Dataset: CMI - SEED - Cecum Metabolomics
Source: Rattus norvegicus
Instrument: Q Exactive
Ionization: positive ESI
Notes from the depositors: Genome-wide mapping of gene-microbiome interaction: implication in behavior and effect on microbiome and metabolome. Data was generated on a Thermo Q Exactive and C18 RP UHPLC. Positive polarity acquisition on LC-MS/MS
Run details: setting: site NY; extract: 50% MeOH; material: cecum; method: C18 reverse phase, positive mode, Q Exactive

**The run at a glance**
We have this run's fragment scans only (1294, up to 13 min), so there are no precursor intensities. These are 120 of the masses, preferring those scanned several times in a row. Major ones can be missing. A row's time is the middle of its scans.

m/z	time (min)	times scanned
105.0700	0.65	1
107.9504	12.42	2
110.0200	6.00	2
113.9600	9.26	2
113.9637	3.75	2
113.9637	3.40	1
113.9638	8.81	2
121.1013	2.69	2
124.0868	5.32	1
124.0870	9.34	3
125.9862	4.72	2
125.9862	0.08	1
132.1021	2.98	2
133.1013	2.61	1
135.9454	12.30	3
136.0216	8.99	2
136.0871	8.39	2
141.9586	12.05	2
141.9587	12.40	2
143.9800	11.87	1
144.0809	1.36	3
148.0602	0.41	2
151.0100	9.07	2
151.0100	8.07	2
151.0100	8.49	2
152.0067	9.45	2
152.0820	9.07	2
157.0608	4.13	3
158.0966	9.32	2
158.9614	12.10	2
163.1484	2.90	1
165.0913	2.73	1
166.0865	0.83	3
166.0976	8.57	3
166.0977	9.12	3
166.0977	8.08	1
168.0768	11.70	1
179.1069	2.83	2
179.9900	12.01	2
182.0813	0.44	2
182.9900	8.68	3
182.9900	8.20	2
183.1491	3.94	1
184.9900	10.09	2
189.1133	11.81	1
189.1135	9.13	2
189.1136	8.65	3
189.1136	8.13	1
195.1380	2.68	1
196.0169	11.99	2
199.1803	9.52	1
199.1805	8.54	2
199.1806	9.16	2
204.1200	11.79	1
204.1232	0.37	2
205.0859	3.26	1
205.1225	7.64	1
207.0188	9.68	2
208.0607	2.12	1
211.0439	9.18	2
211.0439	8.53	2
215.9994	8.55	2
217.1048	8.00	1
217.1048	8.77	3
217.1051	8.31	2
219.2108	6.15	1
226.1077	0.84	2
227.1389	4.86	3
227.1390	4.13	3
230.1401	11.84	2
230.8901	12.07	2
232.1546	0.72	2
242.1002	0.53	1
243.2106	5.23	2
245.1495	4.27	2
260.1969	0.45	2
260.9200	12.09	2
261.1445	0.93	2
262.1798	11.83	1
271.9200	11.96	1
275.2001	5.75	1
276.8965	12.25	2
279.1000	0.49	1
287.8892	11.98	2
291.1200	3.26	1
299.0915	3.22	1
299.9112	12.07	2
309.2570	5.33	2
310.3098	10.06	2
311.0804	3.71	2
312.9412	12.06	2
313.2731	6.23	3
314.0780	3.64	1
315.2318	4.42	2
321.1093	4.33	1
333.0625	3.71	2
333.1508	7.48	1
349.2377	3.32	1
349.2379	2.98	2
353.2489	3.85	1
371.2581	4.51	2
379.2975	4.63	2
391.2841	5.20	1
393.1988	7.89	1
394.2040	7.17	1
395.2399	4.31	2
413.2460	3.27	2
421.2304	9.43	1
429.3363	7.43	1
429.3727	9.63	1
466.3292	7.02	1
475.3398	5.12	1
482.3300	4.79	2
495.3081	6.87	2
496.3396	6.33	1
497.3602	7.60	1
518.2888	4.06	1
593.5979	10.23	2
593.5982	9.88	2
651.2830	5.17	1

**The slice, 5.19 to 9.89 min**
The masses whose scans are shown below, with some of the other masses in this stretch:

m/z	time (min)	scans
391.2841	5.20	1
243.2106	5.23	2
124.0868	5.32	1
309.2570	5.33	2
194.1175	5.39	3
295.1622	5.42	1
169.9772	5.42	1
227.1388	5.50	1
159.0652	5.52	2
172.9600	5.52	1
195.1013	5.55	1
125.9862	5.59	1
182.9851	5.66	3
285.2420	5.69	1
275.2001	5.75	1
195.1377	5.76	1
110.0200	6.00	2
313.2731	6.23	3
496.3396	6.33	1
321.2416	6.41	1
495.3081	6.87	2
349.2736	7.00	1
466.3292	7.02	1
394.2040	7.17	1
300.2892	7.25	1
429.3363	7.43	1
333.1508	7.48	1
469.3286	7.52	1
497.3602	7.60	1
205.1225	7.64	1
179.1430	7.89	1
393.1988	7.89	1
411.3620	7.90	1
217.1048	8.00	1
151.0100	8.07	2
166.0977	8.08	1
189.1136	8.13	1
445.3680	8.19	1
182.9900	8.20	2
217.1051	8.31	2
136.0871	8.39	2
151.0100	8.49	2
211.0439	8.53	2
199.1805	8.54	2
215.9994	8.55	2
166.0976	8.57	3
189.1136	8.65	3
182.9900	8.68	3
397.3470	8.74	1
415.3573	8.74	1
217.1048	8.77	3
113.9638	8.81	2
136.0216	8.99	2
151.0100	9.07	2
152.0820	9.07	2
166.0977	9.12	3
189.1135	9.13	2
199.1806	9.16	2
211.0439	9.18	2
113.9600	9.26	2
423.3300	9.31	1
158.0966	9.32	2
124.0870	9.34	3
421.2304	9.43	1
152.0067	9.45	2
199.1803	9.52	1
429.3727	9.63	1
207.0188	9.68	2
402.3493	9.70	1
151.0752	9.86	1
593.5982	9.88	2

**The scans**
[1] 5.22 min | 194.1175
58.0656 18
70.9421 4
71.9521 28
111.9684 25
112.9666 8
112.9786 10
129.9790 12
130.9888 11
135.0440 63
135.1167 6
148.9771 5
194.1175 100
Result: Likely formula C11H16NO2 ([M]+, ion C11H16NO2+).

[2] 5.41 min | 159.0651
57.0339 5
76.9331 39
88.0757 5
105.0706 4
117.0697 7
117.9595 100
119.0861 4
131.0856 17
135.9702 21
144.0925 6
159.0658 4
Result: Likely inorganic or metal-containing ion.

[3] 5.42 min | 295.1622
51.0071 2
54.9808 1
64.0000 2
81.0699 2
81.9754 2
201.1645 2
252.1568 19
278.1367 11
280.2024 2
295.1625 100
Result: Best ion formula, uncertain: C13H24N2NaO4+.
Annotated peaks: 295.1625 precursor; 278.1367 C13H21NNaO4+; 252.1568 C12H23NNaO3+; 81.0699 C6H9+
Candidates for C13H24N2O4 [M+Na]+, with the chance of each: NC(=O)NC(=O)CCCCCCCCCCC(=O)O (in silico), p=13%; something else, p=87%

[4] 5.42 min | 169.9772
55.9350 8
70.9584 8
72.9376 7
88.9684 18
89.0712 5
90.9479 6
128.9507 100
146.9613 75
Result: Likely inorganic or metal-containing ion.

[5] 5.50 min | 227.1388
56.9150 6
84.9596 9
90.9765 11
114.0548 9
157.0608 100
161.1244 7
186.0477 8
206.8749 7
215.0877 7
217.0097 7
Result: Best ion formula, uncertain: C11H19N2O3+.
Annotated peaks: 157.0608 C6H9N2O3+; 114.0548 C5H8NO2+

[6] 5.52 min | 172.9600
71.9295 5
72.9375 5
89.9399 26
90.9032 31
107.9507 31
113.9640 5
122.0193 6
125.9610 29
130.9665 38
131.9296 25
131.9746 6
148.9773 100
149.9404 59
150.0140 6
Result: Likely inorganic or metal-containing ion.

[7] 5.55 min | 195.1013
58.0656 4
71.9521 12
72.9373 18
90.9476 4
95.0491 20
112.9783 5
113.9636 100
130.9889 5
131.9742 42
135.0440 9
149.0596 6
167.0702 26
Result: Likely formula C11H14O3 ([M+H]+, ion C11H15O3+). Some main peaks are unassigned, so the spectrum may be mixed.

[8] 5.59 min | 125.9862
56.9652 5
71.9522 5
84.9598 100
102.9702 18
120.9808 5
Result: Likely calcium adduct ion: CaC3H4NO2+.

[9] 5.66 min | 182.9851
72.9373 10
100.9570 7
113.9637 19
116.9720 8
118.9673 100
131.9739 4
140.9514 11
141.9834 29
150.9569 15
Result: Likely inorganic or metal-containing ion.

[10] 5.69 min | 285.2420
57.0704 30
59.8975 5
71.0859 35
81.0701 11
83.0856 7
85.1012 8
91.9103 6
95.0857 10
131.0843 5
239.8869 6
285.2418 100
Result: A weak lead: MG 14:0, C17H34O4, [M+H-H2O]+.
Annotated peaks: 285.2418 precursor; 95.0857 C7H11+; 85.1012 C6H13+; 83.0856 C6H11+; 81.0701 C6H9+; 71.0859 C5H11+; 57.0704 C4H9+

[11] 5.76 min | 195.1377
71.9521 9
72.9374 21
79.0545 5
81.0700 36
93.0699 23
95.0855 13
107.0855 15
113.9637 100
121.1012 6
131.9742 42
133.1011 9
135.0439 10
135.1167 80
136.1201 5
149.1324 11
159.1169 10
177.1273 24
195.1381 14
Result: Likely formula C12H18O2 ([M+H]+, ion C12H19O2+). Likely class: Lactones.
Annotated peaks: 195.1381 precursor; 177.1273 C12H17O+; 159.1169 C12H15+; 149.1324 C11H17+; 135.1167 C10H15+; 133.1011 C10H13+; 121.1012 C9H13+; 107.0855 C8H11+; 95.0855 C7H11+; 93.0699 C7H9+; 81.0700 C6H9+; 79.0545 C6H7+

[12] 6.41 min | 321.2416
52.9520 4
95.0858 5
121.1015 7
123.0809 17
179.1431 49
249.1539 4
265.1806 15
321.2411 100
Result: The ion is C20H33O3+.
Annotated peaks: 321.2411 precursor; 265.1806 C16H25O3+; 179.1431 C12H19O+; 123.0809 C8H11O+; 121.1015 C9H13+; 95.0858 C7H11+

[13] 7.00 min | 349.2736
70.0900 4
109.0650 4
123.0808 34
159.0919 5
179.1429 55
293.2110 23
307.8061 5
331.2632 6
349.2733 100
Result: The ion is C22H37O3+.
Annotated peaks: 349.2733 precursor; 331.2632 C22H35O2+; 293.2110 C18H29O3+; 179.1429 C12H19O+; 123.0808 C8H11O+; 109.0650 C7H9O+

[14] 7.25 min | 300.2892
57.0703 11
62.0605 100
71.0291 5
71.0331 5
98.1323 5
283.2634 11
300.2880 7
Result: Fragments are those of a N-acylethanolamine. Mass fits NAE 16:0, C18H37NO2, as [M+H]+.
Annotated peaks: 300.2880 precursor; 283.2634 C18H35O2+; 62.0605 C2H8NO+; 57.0703 C4H9+

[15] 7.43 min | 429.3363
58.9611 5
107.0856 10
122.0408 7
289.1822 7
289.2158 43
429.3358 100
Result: The ion is C28H45O3+.
Annotated peaks: 429.3358 precursor; 289.2158 C19H29O2+; 107.0856 C8H11+

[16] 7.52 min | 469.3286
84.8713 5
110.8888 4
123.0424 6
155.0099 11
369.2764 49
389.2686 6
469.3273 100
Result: Best ion formula, uncertain: C28H46NaO4+.
Annotated peaks: 469.3273 precursor; 389.2686 C24H37O4+; 369.2764 C23H38NaO2+; 123.0424 C5H8NaO2+

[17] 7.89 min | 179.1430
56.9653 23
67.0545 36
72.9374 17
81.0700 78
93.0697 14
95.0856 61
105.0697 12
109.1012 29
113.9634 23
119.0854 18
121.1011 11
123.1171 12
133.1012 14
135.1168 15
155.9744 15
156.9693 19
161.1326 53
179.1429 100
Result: The ion is C12H19O+.
Annotated peaks: 179.1429 precursor; 161.1326 C12H17+; 135.1168 C10H15+; 133.1012 C10H13+; 123.1171 C9H15+; 121.1011 C9H13+; 119.0854 C9H11+; 109.1012 C8H13+; 105.0697 C8H9+; 95.0856 C7H11+; 93.0697 C7H9+; 81.0700 C6H9+; 67.0545 C5H7+

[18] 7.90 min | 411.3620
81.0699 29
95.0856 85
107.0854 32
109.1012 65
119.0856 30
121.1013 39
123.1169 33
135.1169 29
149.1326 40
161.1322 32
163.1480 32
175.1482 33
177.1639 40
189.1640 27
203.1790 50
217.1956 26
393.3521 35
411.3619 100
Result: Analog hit: Beta-Boswellic acid | CC1CCC2(C)CCC3(C)C(=CCC4C5(C)CCC(O)C(C)(C(=O)O)C5CCC43C)C2C1C | [M+H-H2O]+ | delta -27.9949 | -CO. (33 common, 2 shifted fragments) Ion formula C29H47O+. Treat the relationship as a lead only.
Annotated peaks: 411.3619 precursor; 217.1956 C16H25+; 203.1790 C15H23+; 189.1640 C14H21+; 177.1639 C13H21+; 175.1482 C13H19+; 163.1480 C12H19+; 161.1322 C12H17+; 149.1326 C11H17+; 135.1169 C10H15+; 123.1169 C9H15+; 121.1013 C9H13+; 119.0856 C9H11+; 109.1012 C8H13+; 107.0854 C8H11+; 95.0856 C7H11+; 81.0699 C6H9+

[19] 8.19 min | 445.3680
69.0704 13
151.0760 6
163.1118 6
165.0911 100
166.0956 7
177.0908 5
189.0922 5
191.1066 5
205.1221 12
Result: Likely formula C29H48O3 ([M+H]+, ion C29H49O3+). Likely class: Prenol lipids.
Annotated peaks: 205.1221 C13H17O2+; 191.1066 C12H15O2+; 177.0908 C11H13O2+; 165.0911 C10H13O2+; 163.1118 C11H15O+; 151.0760 C9H11O2+; 69.0704 C5H9+
Candidates for C29H48O3 [M+H]+, with the chance of each: Cc1c(C)c2c(c(C)c1O)CCC(C)(CCCC(C)CCCC(C)CCCC(C)C=O)O2 (in silico), p=9%; Cc1c(C)c2c(c(C)c1O)CCC(C)(CCCC(C)CCCC(C)CCCC1(C)CO1)O2 (in silico), p=4%; Cc1c(C)c2c(c(C)c1O)CC(=O)C(C)(CCCC(C)CCCC(C)CCCC(C)C)O2, p=3%; something else, p=84%

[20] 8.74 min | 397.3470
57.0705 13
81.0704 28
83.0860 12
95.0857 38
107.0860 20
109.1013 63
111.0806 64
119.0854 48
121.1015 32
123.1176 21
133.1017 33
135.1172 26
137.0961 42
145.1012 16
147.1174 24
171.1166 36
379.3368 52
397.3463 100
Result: The ion is C28H45O+. Likely class: Steroids and steroid derivatives.
Annotated peaks: 397.3463 precursor; 379.3368 C28H43+; 171.1166 C13H15+; 147.1174 C11H15+; 145.1012 C11H13+; 137.0961 C9H13O+; 135.1172 C10H15+; 133.1017 C10H13+; 123.1176 C9H15+; 121.1015 C9H13+; 119.0854 C9H11+; 111.0806 C7H11O+; 109.1013 C8H13+; 107.0860 C8H11+; 95.0857 C7H11+; 83.0860 C6H11+; 81.0704 C6H9+; 57.0705 C4H9+

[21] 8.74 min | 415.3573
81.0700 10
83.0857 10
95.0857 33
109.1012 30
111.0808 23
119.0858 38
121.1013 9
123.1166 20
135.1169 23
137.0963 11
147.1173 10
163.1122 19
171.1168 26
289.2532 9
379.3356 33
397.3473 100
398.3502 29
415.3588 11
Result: Likely formula C28H46O2 ([M+H]+, ion C28H47O2+). Likely class: Steroids and steroid derivatives.
Annotated peaks: 415.3588 precursor; 397.3473 C28H45O+; 379.3356 C28H43+; 289.2532 C20H33O+; 171.1168 C13H15+; 163.1122 C11H15O+; 147.1173 C11H15+; 137.0963 C9H13O+; 135.1169 C10H15+; 123.1166 C9H15+; 121.1013 C9H13+; 119.0858 C9H11+; 111.0808 C7H11O+; 109.1012 C8H13+; 95.0857 C7H11+; 83.0857 C6H11+; 81.0700 C6H9+

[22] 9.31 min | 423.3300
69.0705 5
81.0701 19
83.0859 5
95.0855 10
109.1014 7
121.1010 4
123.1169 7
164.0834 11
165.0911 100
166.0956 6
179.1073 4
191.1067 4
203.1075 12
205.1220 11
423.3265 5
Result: Small ions: 123.1169 C9H15+, 109.1014 C8H13+, 95.0855 C7H11+, 81.0701 C6H9+. Formula candidates: C22H47O7+ 0.21. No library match.

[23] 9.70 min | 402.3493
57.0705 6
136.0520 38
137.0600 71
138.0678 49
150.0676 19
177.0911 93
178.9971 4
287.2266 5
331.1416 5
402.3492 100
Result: Small ions: 57.0705 C4H9+. Formula candidates: C23H49NO2P+ 0.19. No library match.

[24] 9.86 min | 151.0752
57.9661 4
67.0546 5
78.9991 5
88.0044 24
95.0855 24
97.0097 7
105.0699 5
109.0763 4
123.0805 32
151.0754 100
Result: Best ion formula, uncertain: C9H11O2+. This spectrum alone may not be enough to confirm it.
Annotated peaks: 151.0754 precursor; 123.0805 C8H11O+; 105.0699 C8H9+; 95.0855 C7H11+; 67.0546 C5H7+

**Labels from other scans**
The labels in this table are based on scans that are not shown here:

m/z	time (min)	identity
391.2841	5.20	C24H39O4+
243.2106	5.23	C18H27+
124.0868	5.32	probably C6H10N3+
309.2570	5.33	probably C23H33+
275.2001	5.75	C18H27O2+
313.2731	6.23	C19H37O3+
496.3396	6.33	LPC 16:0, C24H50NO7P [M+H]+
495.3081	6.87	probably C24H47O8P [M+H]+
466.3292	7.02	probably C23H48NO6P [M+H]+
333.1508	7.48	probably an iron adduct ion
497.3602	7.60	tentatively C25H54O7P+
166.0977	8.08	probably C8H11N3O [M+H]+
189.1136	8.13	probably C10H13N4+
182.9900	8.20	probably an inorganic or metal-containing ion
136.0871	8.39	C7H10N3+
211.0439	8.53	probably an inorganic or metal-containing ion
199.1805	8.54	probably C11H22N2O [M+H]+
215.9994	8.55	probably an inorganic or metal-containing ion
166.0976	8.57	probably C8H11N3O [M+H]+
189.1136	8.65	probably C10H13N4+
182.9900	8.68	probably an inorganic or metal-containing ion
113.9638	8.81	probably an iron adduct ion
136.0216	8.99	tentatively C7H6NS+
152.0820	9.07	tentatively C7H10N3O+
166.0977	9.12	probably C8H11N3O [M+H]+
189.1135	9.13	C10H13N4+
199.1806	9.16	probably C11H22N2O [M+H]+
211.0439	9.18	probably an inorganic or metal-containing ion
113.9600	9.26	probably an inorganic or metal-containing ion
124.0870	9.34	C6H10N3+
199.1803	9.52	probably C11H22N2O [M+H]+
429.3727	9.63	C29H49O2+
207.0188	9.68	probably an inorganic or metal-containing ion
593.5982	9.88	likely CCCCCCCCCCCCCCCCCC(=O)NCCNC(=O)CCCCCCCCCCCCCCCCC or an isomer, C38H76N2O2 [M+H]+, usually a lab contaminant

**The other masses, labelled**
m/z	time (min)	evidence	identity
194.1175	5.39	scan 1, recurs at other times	probably C11H16NO2 [M]+ (perhaps background, or a peak's tail)
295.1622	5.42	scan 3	tentatively C13H24N2NaO4+
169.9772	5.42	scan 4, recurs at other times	probably an inorganic or metal-containing ion (perhaps background, or a peak's tail)
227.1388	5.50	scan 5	tentatively C11H19N2O3+
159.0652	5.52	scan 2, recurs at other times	probably an inorganic or metal-containing ion (perhaps background, or a peak's tail)
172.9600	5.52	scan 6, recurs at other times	probably an inorganic or metal-containing ion (perhaps background, or a peak's tail)
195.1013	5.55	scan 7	probably C11H14O3 [M+H]+ (the spectrum may be mixed)
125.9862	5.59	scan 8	probably a calcium adduct ion
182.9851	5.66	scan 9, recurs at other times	probably an inorganic or metal-containing ion (perhaps background, or a peak's tail)
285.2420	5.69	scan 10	tentatively MG 14:0, C17H34O4 [M+H-H2O]+
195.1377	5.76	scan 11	probably C12H18O2 [M+H]+
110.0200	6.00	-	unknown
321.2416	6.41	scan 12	C20H33O3+
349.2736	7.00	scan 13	C22H37O3+
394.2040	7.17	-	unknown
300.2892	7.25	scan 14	NAE 16:0, C18H37NO2 [M+H]+
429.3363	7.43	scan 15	C28H45O3+
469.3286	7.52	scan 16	tentatively C28H46NaO4+
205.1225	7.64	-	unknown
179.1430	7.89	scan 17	C12H19O+
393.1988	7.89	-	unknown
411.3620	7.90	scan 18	C29H47O+
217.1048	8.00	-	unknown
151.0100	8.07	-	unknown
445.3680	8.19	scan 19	probably C29H48O3 [M+H]+
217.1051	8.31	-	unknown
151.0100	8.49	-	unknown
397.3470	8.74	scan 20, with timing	probably [M+H-H2O]+ of the molecule that gives 415.3573 (C28H46O2)
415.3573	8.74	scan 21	probably C28H46O2 [M+H]+
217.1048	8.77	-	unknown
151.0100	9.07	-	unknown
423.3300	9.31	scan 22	unknown
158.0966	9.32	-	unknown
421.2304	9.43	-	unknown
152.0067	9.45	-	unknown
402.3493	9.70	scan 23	unknown
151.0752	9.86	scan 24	tentatively C9H11O2+

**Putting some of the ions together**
- At 8.74 min, 2 masses probably come from one molecule, C28H46O2: 415.3573 [M+H]+ and 397.3470 [M+H-H2O]+.